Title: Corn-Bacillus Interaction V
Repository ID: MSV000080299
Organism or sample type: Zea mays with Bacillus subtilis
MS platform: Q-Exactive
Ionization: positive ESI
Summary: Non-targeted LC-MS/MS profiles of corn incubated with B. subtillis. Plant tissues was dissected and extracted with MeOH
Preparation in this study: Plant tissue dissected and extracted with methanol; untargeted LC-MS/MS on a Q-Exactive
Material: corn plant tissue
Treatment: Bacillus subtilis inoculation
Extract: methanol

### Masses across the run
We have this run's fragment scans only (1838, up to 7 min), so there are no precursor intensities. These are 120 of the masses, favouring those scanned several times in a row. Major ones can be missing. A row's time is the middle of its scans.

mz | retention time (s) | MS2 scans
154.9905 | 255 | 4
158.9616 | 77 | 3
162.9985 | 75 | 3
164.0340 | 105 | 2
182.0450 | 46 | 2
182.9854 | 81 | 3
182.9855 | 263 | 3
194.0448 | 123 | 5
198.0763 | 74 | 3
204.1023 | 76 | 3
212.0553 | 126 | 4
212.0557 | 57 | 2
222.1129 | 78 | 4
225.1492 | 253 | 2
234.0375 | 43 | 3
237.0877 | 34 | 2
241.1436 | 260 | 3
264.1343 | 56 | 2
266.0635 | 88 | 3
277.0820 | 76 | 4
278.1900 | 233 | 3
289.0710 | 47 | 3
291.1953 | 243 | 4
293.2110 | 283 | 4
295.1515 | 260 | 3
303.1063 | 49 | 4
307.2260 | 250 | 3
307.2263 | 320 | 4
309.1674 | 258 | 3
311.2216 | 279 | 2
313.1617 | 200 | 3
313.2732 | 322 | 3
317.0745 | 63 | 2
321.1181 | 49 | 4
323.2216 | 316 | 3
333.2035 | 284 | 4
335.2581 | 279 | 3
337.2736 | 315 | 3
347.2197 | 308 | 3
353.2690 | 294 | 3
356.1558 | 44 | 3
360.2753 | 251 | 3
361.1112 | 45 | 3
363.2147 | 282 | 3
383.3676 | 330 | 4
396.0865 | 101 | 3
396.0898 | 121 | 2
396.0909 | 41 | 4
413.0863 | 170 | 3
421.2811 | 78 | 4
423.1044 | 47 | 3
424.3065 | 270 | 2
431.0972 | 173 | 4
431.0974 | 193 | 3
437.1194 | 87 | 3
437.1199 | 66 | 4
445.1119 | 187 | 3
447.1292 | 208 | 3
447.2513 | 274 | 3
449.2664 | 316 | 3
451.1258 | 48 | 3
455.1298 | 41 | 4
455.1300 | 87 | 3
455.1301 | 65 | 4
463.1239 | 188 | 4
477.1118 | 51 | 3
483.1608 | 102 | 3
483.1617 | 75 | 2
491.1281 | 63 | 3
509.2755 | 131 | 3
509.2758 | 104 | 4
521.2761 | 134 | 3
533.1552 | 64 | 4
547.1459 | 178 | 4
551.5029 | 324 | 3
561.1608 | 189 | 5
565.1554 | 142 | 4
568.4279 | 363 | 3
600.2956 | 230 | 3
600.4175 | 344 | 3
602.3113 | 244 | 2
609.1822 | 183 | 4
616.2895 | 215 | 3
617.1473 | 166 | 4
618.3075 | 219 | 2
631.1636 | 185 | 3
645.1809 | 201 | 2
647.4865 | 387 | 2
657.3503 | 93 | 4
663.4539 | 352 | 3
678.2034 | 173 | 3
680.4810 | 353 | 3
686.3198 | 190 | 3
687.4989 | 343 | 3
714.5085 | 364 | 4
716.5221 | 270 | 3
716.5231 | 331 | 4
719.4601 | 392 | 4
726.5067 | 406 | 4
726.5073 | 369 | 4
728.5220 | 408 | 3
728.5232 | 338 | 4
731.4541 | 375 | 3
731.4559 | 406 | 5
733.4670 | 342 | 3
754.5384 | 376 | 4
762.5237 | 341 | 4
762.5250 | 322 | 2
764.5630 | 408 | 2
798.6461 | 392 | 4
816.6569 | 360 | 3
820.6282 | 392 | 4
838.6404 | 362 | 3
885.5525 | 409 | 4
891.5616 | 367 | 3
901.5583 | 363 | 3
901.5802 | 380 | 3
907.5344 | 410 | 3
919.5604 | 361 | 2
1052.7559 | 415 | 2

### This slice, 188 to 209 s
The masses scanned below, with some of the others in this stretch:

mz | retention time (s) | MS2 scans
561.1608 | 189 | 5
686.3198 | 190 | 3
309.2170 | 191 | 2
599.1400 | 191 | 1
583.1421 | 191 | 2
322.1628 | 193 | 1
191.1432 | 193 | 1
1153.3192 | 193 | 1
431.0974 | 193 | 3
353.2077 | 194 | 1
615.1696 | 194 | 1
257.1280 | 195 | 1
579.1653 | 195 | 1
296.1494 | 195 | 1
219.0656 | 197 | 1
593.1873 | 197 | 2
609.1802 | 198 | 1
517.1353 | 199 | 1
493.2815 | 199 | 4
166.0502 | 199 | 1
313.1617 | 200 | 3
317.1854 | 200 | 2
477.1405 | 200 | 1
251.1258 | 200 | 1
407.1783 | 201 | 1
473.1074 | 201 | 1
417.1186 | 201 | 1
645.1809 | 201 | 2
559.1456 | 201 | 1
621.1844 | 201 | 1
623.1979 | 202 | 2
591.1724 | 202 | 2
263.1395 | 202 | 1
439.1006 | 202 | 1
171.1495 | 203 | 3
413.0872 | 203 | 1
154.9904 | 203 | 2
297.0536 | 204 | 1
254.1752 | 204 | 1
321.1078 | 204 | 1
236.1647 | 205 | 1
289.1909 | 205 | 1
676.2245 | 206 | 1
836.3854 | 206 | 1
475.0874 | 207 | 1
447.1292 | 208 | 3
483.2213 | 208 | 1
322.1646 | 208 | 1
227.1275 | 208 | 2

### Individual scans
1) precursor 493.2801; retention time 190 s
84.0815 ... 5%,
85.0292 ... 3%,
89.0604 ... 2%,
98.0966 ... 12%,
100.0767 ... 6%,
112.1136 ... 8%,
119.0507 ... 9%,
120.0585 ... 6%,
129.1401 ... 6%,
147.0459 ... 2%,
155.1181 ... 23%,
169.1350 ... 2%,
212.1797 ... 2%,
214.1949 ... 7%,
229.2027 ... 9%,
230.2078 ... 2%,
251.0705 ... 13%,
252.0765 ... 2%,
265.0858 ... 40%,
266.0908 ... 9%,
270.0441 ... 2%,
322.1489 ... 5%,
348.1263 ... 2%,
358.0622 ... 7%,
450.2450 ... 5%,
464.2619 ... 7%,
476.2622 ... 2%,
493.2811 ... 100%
[M+H]+ of C28H36N4O4; a weak lead is O=C1C2c3cc(ccc3OC2c2ccc(O)cc2)C2CC(O)=NCCCN1CCCCNCCCN2 or something close to it. A better scan would help confirm this. Estimated probability 0.50.
Chance of each structure for C28H36N4O4 [M+H]+:
O=C1C2c3cc(ccc3OC2c2ccc(O)cc2)C2CC(O)=NCCCN1CCCCNCCCN2 30%
O=C1CC2NCCCCNCCCN(CCCN1)C(=O)C1c3cc2ccc3OC1c1ccc(O)cc1 7%
O=C1CC2NCCCNCCCCN(CCCN1)C(=O)C=Cc1ccc(O)c(c1)Oc1ccc2cc1 6%
O=C1CC2NCCCNCCCCN(CCCN1)C(=O)C1c3c(cccc32)OC1c1ccc(O)cc1 5%
not listed 52%
Peak assignments:
493.2811 C28H37N4O4+ precursor
265.0858 C17H13O3+
251.0705 C16H11O3+
229.2027 C11H25N4O+
155.1181 C8H15N2O+
100.0767 C5H10NO+
98.0966 C6H12N+
85.0292 C4H5O2+
84.0815 C5H10N+

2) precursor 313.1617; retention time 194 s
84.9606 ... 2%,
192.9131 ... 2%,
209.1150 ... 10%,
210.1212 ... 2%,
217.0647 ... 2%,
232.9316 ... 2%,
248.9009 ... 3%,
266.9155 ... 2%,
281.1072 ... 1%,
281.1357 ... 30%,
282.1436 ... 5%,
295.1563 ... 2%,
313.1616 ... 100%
Ion C14H26NaO6+, likely [M+Na]+ of C14H26O6; structure open. Estimated probability 0.83.
Peak assignments:
313.1616 C14H26NaO6+ precursor
281.1357 C13H22NaO5+ loss of CH4O
209.1150 C10H18NaO3+

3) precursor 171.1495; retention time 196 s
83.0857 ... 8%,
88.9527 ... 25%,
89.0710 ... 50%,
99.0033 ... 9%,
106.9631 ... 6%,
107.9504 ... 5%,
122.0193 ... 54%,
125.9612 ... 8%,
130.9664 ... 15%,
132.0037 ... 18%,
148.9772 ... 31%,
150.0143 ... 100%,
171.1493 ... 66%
Best ion formula, uncertain: C9H19N2O+. The call may need more than this one scan. Much of the strong signal is not assigned to this ion.

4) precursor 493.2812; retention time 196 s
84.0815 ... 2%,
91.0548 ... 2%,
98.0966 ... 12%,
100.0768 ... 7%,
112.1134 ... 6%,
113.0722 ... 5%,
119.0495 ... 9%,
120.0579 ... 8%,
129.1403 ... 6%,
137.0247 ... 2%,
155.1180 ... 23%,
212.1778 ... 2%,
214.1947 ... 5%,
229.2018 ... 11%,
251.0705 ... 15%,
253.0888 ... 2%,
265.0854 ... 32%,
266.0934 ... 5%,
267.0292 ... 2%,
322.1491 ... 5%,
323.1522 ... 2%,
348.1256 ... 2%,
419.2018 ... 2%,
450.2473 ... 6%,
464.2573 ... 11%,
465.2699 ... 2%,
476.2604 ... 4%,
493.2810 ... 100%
[M+H]+ of C28H36N4O4; a weak lead is O=C1C2c3cc(ccc3OC2c2ccc(O)cc2)C2CC(O)=NCCCN1CCCCNCCCN2 or something close to it. Estimated probability 0.51.
Chance of each structure for C28H36N4O4 [M+H]+:
O=C1C2c3cc(ccc3OC2c2ccc(O)cc2)C2CC(O)=NCCCN1CCCCNCCCN2 35%
O=C1CC2NCCCNCCCCN(CCCN1)C(=O)C=Cc1ccc(O)c(c1)Oc1ccc2cc1 12%
O=C1CC2NCCCNCCCCN(CCCN1)C(=O)C1c3c(cccc32)OC1c1ccc(O)cc1 11%
O=C1CC2NCCCCNCCCN(CCCN1)C(=O)C1c3cc2ccc3OC1c1ccc(O)cc1 6%
not listed 36%
Peak assignments:
493.2810 C28H37N4O4+ precursor
266.0934 C15H12N3O2+
265.0854 C17H13O3+
251.0705 C16H11O3+
229.2018 C11H25N4O+
155.1180 C8H15N2O+
120.0579 C8H8O+•
119.0495 C8H7O+
98.0966 C6H12N+
91.0548 C7H7+
84.0815 C5H10N+

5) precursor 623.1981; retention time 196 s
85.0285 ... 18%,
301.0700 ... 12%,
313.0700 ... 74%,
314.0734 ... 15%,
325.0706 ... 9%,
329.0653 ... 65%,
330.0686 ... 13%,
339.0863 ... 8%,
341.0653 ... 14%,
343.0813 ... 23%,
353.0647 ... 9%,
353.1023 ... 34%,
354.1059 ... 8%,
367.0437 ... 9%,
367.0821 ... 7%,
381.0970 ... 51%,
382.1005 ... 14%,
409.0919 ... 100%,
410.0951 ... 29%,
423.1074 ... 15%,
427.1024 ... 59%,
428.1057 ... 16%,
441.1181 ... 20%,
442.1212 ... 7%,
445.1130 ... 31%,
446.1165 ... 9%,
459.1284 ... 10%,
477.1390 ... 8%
Ion C29H35O15+, likely [M+H]+ of C29H34O15; structure open. Estimated probability 0.93. Class: Flavonoids.
Peak assignments:
477.1390 C23H25O11+
459.1284 C23H23O10+
445.1130 C22H21O10+
441.1181 C23H21O9+
427.1024 C22H19O9+
381.0970 C21H17O7+
367.0821 C20H15O7+
353.1023 C20H17O6+
353.0647 C19H13O7+
343.0813 C18H15O7+
341.0653 C18H13O7+
339.0863 C19H15O6+
329.0653 C17H13O7+
325.0706 C18H13O6+
313.0700 C17H13O6+
301.0700 C16H13O6+
85.0285 C4H5O2+

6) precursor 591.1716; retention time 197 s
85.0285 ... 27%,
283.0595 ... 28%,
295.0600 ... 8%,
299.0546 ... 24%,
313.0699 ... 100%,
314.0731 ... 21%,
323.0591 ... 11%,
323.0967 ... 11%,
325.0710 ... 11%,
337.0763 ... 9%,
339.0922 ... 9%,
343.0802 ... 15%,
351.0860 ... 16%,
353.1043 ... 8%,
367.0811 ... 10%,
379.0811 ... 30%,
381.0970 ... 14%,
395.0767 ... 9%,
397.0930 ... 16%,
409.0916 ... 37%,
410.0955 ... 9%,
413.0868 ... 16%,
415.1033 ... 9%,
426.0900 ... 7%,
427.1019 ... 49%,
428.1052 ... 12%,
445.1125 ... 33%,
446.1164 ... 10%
Ion C28H31O14+, likely [M+H]+ of C28H30O14; structure open. Estimated probability 0.75.
Peak assignments:
445.1125 C22H21O10+
427.1019 C22H19O9+
415.1033 C21H19O9+
413.0868 C21H17O9+
409.0916 C22H17O8+
397.0930 C21H17O8+
395.0767 C21H15O8+
381.0970 C21H17O7+
379.0811 C21H15O7+
367.0811 C20H15O7+
351.0860 C20H15O6+
343.0802 C18H15O7+
339.0922 C12H19O11+
337.0763 C12H17O11+
325.0710 C18H13O6+
323.0967 C12H19O10+
313.0699 C17H13O6+
299.0546 C16H11O6+
295.0600 C17H11O5+
283.0595 C16H11O5+
85.0285 C4H5O2+

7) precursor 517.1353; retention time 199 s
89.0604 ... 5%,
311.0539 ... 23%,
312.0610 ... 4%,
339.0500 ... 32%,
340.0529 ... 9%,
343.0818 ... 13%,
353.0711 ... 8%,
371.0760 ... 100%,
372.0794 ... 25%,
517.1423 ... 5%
Best ion formula, uncertain: C25H25O12+. Estimated probability 0.62.
Peak assignments:
371.0760 C19H15O8+
353.0711 C12H17O12+
343.0818 C18H15O7+
339.0500 C18H11O7+
89.0604 C4H9O2+

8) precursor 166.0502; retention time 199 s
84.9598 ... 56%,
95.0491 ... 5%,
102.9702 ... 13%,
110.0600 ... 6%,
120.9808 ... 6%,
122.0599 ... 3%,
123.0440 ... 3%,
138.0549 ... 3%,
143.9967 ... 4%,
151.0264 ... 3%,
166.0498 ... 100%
Probably not a sample metabolite as such: calcium adduct ion, CaC2H12N3O3+. Estimated probability 0.59.

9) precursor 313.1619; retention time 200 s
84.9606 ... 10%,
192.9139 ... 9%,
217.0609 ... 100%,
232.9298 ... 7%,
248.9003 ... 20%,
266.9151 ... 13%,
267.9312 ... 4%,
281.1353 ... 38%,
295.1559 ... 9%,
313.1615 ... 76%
Best ion formula, uncertain: C14H26NaO6+. A better scan would help confirm this. Much of the strong signal is not assigned to this ion.

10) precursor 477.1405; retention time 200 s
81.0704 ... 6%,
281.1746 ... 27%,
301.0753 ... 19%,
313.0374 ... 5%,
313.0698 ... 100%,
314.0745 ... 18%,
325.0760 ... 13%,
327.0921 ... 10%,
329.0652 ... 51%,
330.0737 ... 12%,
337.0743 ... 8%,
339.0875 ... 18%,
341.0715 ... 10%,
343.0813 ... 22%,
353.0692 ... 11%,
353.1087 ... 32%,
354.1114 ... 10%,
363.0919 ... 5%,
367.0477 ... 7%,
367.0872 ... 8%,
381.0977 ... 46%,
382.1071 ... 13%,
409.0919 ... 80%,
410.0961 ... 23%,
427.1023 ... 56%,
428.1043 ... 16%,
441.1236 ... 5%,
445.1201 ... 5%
Ion C23H25O11+, likely [M+H]+ of C23H24O11; structure open. Estimated probability 0.97.
Peak assignments:
427.1023 C22H19O9+
409.0919 C22H17O8+
381.0977 C21H17O7+
363.0919 C14H19O11+
343.0813 C18H15O7+
339.0875 C19H15O6+
330.0737 C17H14O7+•
329.0652 C17H13O7+
327.0921 C11H19O11+
325.0760 C11H17O11+
313.0698 C17H13O6+
81.0704 C6H9+

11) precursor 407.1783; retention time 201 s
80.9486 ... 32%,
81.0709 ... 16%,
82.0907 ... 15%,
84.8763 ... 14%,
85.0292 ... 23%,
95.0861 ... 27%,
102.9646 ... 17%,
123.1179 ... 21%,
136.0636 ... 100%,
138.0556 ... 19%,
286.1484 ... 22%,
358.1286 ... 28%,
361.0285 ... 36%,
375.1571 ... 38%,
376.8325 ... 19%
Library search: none. Formula: undetermined. Low-mass fragments fit 138.0556 C7H8NO2+, 95.0861 C7H11+.

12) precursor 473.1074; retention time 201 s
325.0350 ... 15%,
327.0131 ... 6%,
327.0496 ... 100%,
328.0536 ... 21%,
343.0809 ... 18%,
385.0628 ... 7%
Best ion formula, uncertain: C23H21O11+. Estimated probability 0.83.
Peak assignments:
343.0809 C18H15O7+
327.0496 C17H11O7+
325.0350 C17H9O7+

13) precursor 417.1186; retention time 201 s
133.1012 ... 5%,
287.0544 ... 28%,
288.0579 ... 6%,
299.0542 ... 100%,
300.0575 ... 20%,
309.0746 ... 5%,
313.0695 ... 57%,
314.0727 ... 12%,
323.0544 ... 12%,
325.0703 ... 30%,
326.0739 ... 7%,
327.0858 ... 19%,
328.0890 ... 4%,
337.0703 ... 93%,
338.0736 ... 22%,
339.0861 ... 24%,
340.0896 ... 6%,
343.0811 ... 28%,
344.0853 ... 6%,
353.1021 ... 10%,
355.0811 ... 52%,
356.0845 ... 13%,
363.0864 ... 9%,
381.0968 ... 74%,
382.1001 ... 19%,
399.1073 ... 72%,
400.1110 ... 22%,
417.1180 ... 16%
[M+H]+ of C21H20O9; a weak lead is CC1OC(c2c(O)cc(O)c3c(=O)cc(-c4ccc(O)c(O)c4)oc23)CC(O)C1O or something close to it. Estimated probability 0.51.
Chance of each structure for C21H20O9 [M+H]+:
CC1OC(c2c(O)cc(O)c3c(=O)cc(-c4ccc(O)c(O)c4)oc23)CC(O)C1O 13%
CC1OC(c2c(O)cc3oc(-c4ccc(O)c(O)c4)cc(=O)c3c2O)CC(O)C1O 4%
not listed 83%
Peak assignments:
417.1180 C21H21O9+ precursor
399.1073 C21H19O8+ loss of H2O
381.0968 C21H17O7+ loss of 2 H2O
363.0864 C21H15O6+ loss of 3 H2O
355.0811 C19H15O7+ loss of C2H6O2
353.1021 C20H17O6+ loss of CH2O2 + H2O
343.0811 C18H15O7+ loss of C3H6O2
339.0861 C19H15O6+ loss of C2H6O3
337.0703 C19H13O6+
327.0858 C18H15O6+ loss of C3H6O3
325.0703 C18H13O6+ loss of C3H8O3
323.0544 C18H11O6+
299.0542 C16H11O6+
287.0544 C15H11O6+
133.1012 C10H13+

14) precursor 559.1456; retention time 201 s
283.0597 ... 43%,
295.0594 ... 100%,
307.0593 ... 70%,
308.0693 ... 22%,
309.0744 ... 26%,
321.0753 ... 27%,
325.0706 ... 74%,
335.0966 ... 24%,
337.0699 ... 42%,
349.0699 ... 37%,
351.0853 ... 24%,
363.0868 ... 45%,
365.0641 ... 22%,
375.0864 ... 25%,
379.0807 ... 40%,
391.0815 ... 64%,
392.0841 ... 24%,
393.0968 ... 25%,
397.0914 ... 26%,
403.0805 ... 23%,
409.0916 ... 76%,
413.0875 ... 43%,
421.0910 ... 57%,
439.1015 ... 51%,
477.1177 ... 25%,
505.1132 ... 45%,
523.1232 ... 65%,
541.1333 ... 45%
Best ion formula, uncertain: C27H27O13+. Estimated probability 0.78.
Chance of each structure for C27H30O15 [M+H-2H2O]+:
Vicenin 2, O=c1cc(-c2ccc(O)cc2)oc2c(C3OC(CO)C(O)C(O)C3O)c(O)c(C3OC(CO)C(O)C(O)C3O)c(O)c12 8%
O=c1c(-c2ccc(O)cc2)coc2c(C3OC(CO)C(O)C(O)C3O)c(O)c(C3OC(CO)C(O)C(O)C3O)c(O)c12 7%
not listed 85%
Peak assignments:
541.1333 C27H25O12+ loss of H2O
523.1232 C27H23O11+ loss of 2 H2O
505.1132 C27H21O10+ loss of 3 H2O
477.1177 C26H21O9+
439.1015 C23H19O9+
421.0910 C23H17O8+
413.0875 C21H17O9+
409.0916 C22H17O8+
397.0914 C21H17O8+
393.0968 C22H17O7+
391.0815 C22H15O7+
379.0807 C21H15O7+
375.0864 C22H15O6+
363.0868 C21H15O6+
351.0853 C20H15O6+
349.0699 C20H13O6+
337.0699 C19H13O6+
335.0966 C13H19O10+
325.0706 C18H13O6+
321.0753 C19H13O5+
307.0593 C18H11O5+
295.0594 C17H11O5+
283.0597 C16H11O5+

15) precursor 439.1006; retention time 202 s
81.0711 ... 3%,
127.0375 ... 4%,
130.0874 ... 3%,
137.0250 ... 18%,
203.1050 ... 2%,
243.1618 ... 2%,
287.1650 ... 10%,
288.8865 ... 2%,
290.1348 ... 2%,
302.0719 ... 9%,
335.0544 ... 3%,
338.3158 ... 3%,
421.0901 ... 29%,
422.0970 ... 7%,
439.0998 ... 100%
Comes out with scan 13, and together they fit one molecule, C21H20O9, as [M+H]+ there and [M+Na]+ here. The ion is then C21H20NaO9+.
Peak assignments:
439.0998 C21H20NaO9+ precursor
422.0970 C21H19NaO8+•
421.0901 C21H18NaO8+ loss of H2O
335.0544 C19H11O6+
127.0375 C4H8NaO3+

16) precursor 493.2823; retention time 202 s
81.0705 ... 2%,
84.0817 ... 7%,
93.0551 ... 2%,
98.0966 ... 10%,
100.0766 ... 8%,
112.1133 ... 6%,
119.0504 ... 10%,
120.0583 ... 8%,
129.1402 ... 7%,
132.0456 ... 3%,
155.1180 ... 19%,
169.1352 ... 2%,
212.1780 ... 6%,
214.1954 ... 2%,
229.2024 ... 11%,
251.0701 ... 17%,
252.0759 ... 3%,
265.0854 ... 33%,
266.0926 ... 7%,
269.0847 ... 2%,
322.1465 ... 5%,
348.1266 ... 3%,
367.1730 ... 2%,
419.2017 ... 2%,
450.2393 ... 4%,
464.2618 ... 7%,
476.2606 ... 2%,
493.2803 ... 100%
[M+H]+ of C28H36N4O4; a weak lead is O=C1C2c3cc(ccc3OC2c2ccc(O)cc2)C2CC(O)=NCCCN1CCCCNCCCN2 or something close to it. Estimated probability 0.52. Class: 2-arylbenzofuran flavonoids.
Chance of each structure for C28H36N4O4 [M+H]+:
O=C1C2c3cc(ccc3OC2c2ccc(O)cc2)C2CC(O)=NCCCN1CCCCNCCCN2 35%
O=C1CC2NCCCNCCCCN(CCCN1)C(=O)C=Cc1ccc(O)c(c1)Oc1ccc2cc1 12%
O=C1CC2NCCCNCCCCN(CCCN1)C(=O)C1c3c(cccc32)OC1c1ccc(O)cc1 11%
O=C1CC2NCCCCNCCCN(CCCN1)C(=O)C1c3cc2ccc3OC1c1ccc(O)cc1 6%
not listed 36%
Peak assignments:
493.2803 C28H37N4O4+ precursor
450.2393 C26H32N3O4+ loss of C2H5N
266.0926 C15H12N3O2+
265.0854 C17H13O3+
251.0701 C16H11O3+
229.2024 C11H25N4O+
155.1180 C8H15N2O+
100.0766 C5H10NO+
98.0966 C6H12N+
93.0551 C3H9O3+
84.0817 C5H10N+
81.0705 C6H9+

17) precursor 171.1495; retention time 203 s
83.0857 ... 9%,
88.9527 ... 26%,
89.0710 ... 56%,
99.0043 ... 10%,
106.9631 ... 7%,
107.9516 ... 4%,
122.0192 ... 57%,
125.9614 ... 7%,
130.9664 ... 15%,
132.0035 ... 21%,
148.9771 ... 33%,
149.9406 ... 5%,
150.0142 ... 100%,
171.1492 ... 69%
Best ion formula, uncertain: C9H19N2O+. The call may need more than this one scan. Much of the strong signal is not assigned to this ion.

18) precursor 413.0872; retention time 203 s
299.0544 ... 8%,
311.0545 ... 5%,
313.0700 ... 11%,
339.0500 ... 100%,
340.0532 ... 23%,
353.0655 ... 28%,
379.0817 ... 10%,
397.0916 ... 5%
Best ion formula, uncertain: C21H17O9+. May be an in-source fragment. Estimated probability 0.83.
Peak assignments:
353.0655 C19H13O7+ loss of C2H4O2
339.0500 C18H11O7+ loss of C3H6O2
313.0700 C17H13O6+
311.0545 C17H11O6+
299.0544 C16H11O6+

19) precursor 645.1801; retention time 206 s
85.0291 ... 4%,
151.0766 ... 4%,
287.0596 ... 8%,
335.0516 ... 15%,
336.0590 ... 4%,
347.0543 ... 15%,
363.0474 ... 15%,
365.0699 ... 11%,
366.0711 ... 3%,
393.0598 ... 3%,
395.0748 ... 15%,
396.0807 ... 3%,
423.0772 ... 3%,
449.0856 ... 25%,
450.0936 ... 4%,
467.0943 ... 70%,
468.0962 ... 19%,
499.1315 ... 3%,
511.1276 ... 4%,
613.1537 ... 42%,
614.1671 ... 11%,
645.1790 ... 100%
Elutes with scan 5, and together they fit one molecule, C29H34O15, as [M+H]+ there and [M+Na]+ here. The ion is then C29H34NaO15+.
Peak assignments:
645.1790 C29H34NaO15+ precursor
613.1537 C28H30NaO14+ loss of CH4O
467.0943 C22H20NaO10+
449.0856 C22H18NaO9+
423.0772 C15H19O14+
395.0748 C19H16NaO8+
393.0598 C19H14NaO8+
365.0699 C11H18NaO12+
363.0474 C18H12NaO7+
347.0543 C20H11O6+
335.0516 C17H12NaO6+
85.0291 C4H5O2+

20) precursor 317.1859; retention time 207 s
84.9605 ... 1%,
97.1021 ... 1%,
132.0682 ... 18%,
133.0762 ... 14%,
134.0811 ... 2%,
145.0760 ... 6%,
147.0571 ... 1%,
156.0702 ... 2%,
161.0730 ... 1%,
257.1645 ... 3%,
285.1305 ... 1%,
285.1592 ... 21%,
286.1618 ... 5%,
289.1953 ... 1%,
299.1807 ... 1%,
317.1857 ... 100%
Ion C18H25N2O3+, likely [M+H]+ of C18H24N2O3; structure open. Estimated probability 0.75.
Chance of each structure for C18H24N2O3 [M+H]+:
Amquinate, CCCc1cc2c(O)c(C(=O)OC)cnc2cc1N(CC)CC 46%
not listed 54%
Peak assignments:
317.1857 C18H25N2O3+ precursor
285.1592 C17H21N2O2+ loss of CH4O
257.1645 C16H21N2O+ loss of C2H4O2
145.0760 C9H9N2+
133.0762 C8H9N2+
132.0682 C8H8N2+•
97.1021 C7H13+

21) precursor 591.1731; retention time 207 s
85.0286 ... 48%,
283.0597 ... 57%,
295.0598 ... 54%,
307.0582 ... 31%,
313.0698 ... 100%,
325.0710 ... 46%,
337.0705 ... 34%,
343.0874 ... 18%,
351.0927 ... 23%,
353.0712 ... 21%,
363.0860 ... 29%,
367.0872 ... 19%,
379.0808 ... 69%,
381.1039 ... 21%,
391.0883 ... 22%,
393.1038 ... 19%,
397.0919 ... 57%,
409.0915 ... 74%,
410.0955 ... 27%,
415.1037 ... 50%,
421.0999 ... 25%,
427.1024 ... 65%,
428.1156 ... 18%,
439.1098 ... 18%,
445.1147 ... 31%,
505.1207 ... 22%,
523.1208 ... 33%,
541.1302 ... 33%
Best ion formula, uncertain: C28H31O14+. Estimated probability 0.71.
Peak assignments:
445.1147 C22H21O10+
439.1098 C16H23O14+
428.1156 C15H24O14+•
427.1024 C22H19O9+
415.1037 C21H19O9+
409.0915 C22H17O8+
397.0919 C21H17O8+
393.1038 C15H21O12+
391.0883 C15H19O12+
381.1039 C14H21O12+
379.0808 C21H15O7+
367.0872 C13H19O12+
363.0860 C21H15O6+
353.0712 C12H17O12+
351.0927 C13H19O11+
343.0874 C11H19O12+
337.0705 C19H13O6+
325.0710 C18H13O6+
313.0698 C17H13O6+
295.0598 C17H11O5+
283.0597 C16H11O5+
85.0286 C4H5O2+

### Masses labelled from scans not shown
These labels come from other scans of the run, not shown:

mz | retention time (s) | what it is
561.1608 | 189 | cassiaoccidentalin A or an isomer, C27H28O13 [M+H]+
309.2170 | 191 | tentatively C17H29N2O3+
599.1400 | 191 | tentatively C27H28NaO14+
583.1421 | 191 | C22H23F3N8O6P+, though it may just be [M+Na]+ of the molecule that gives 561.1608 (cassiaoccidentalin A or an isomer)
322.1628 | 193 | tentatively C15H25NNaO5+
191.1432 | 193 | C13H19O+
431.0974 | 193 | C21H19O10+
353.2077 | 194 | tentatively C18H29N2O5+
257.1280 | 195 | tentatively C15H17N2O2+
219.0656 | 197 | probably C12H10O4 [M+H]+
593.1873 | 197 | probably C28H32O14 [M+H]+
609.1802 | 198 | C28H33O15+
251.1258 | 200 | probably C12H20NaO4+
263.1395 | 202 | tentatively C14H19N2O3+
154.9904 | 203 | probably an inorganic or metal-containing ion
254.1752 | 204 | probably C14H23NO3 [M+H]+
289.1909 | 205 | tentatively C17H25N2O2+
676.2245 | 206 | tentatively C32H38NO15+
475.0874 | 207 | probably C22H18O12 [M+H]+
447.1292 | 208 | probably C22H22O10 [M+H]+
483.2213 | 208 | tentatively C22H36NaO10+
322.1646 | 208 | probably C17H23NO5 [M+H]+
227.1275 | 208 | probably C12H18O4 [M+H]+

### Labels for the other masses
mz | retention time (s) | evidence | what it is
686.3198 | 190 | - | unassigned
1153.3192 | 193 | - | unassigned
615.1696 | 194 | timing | probably [M+Na]+ of the molecule that gives 593.1873 (C28H32O14)
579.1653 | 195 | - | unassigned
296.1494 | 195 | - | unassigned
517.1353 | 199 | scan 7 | tentatively C25H25O12+
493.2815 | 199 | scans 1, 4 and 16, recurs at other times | tentatively O=C1C2c3cc(ccc3OC2c2ccc(O)cc2)C2CC(O)=NCCCN1CCCCNCCCN2 or an isomer, C28H36N4O4 [M+H]+ (perhaps background, or a peak's tail)
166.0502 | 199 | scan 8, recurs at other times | probably a calcium adduct ion (perhaps background, or a peak's tail)
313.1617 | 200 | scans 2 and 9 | probably C14H26O6 [M+Na]+
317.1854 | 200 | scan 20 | probably C18H24N2O3 [M+H]+
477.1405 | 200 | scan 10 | probably C23H24O11 [M+H]+
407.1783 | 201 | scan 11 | unassigned
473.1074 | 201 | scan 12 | tentatively C23H21O11+
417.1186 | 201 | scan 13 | tentatively CC1OC(c2c(O)cc(O)c3c(=O)cc(-c4ccc(O)c(O)c4)oc23)CC(O)C1O or an isomer, C21H20O9 [M+H]+
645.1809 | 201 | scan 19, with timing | probably [M+Na]+ of the molecule that gives 623.1979 (C29H34O15)
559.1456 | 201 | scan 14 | tentatively C27H27O13+
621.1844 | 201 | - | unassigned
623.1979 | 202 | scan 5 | probably C29H34O15 [M+H]+
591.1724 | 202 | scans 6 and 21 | probably C28H30O14 [M+H]+
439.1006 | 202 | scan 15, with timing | probably [M+Na]+ of the molecule that gives 417.1186 (C21H20O9)
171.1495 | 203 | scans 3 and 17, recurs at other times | tentatively C9H19N2O+ (the spectrum may be mixed) (perhaps background, or a peak's tail)
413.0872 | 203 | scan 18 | tentatively C21H17O9+
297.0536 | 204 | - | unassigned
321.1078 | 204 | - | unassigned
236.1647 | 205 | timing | probably [M+H-H2O]+ of the molecule that gives 254.1752 (C14H23NO3)
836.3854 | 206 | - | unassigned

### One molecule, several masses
- At 197 s, 2 masses probably come from one molecule, C28H32O14: 593.1873 [M+H]+ and 615.1696 [M+Na]+.
- At 201 s, 2 masses probably come from one molecule, tentatively CC1OC(c2c(O)cc(O)c3c(=O)cc(-c4ccc(O)c(O)c4)oc23)CC(O)C1O or an isomer (C21H20O9): 417.1186 [M+H]+ and 439.1006 [M+Na]+.
- At 202 s, 2 masses probably come from one molecule, C29H34O15: 623.1979 [M+H]+ and 645.1809 [M+Na]+.
- At 204 s, 2 masses probably come from one molecule, C14H23NO3: 254.1752 [M+H]+ and 236.1647 [M+H-H2O]+.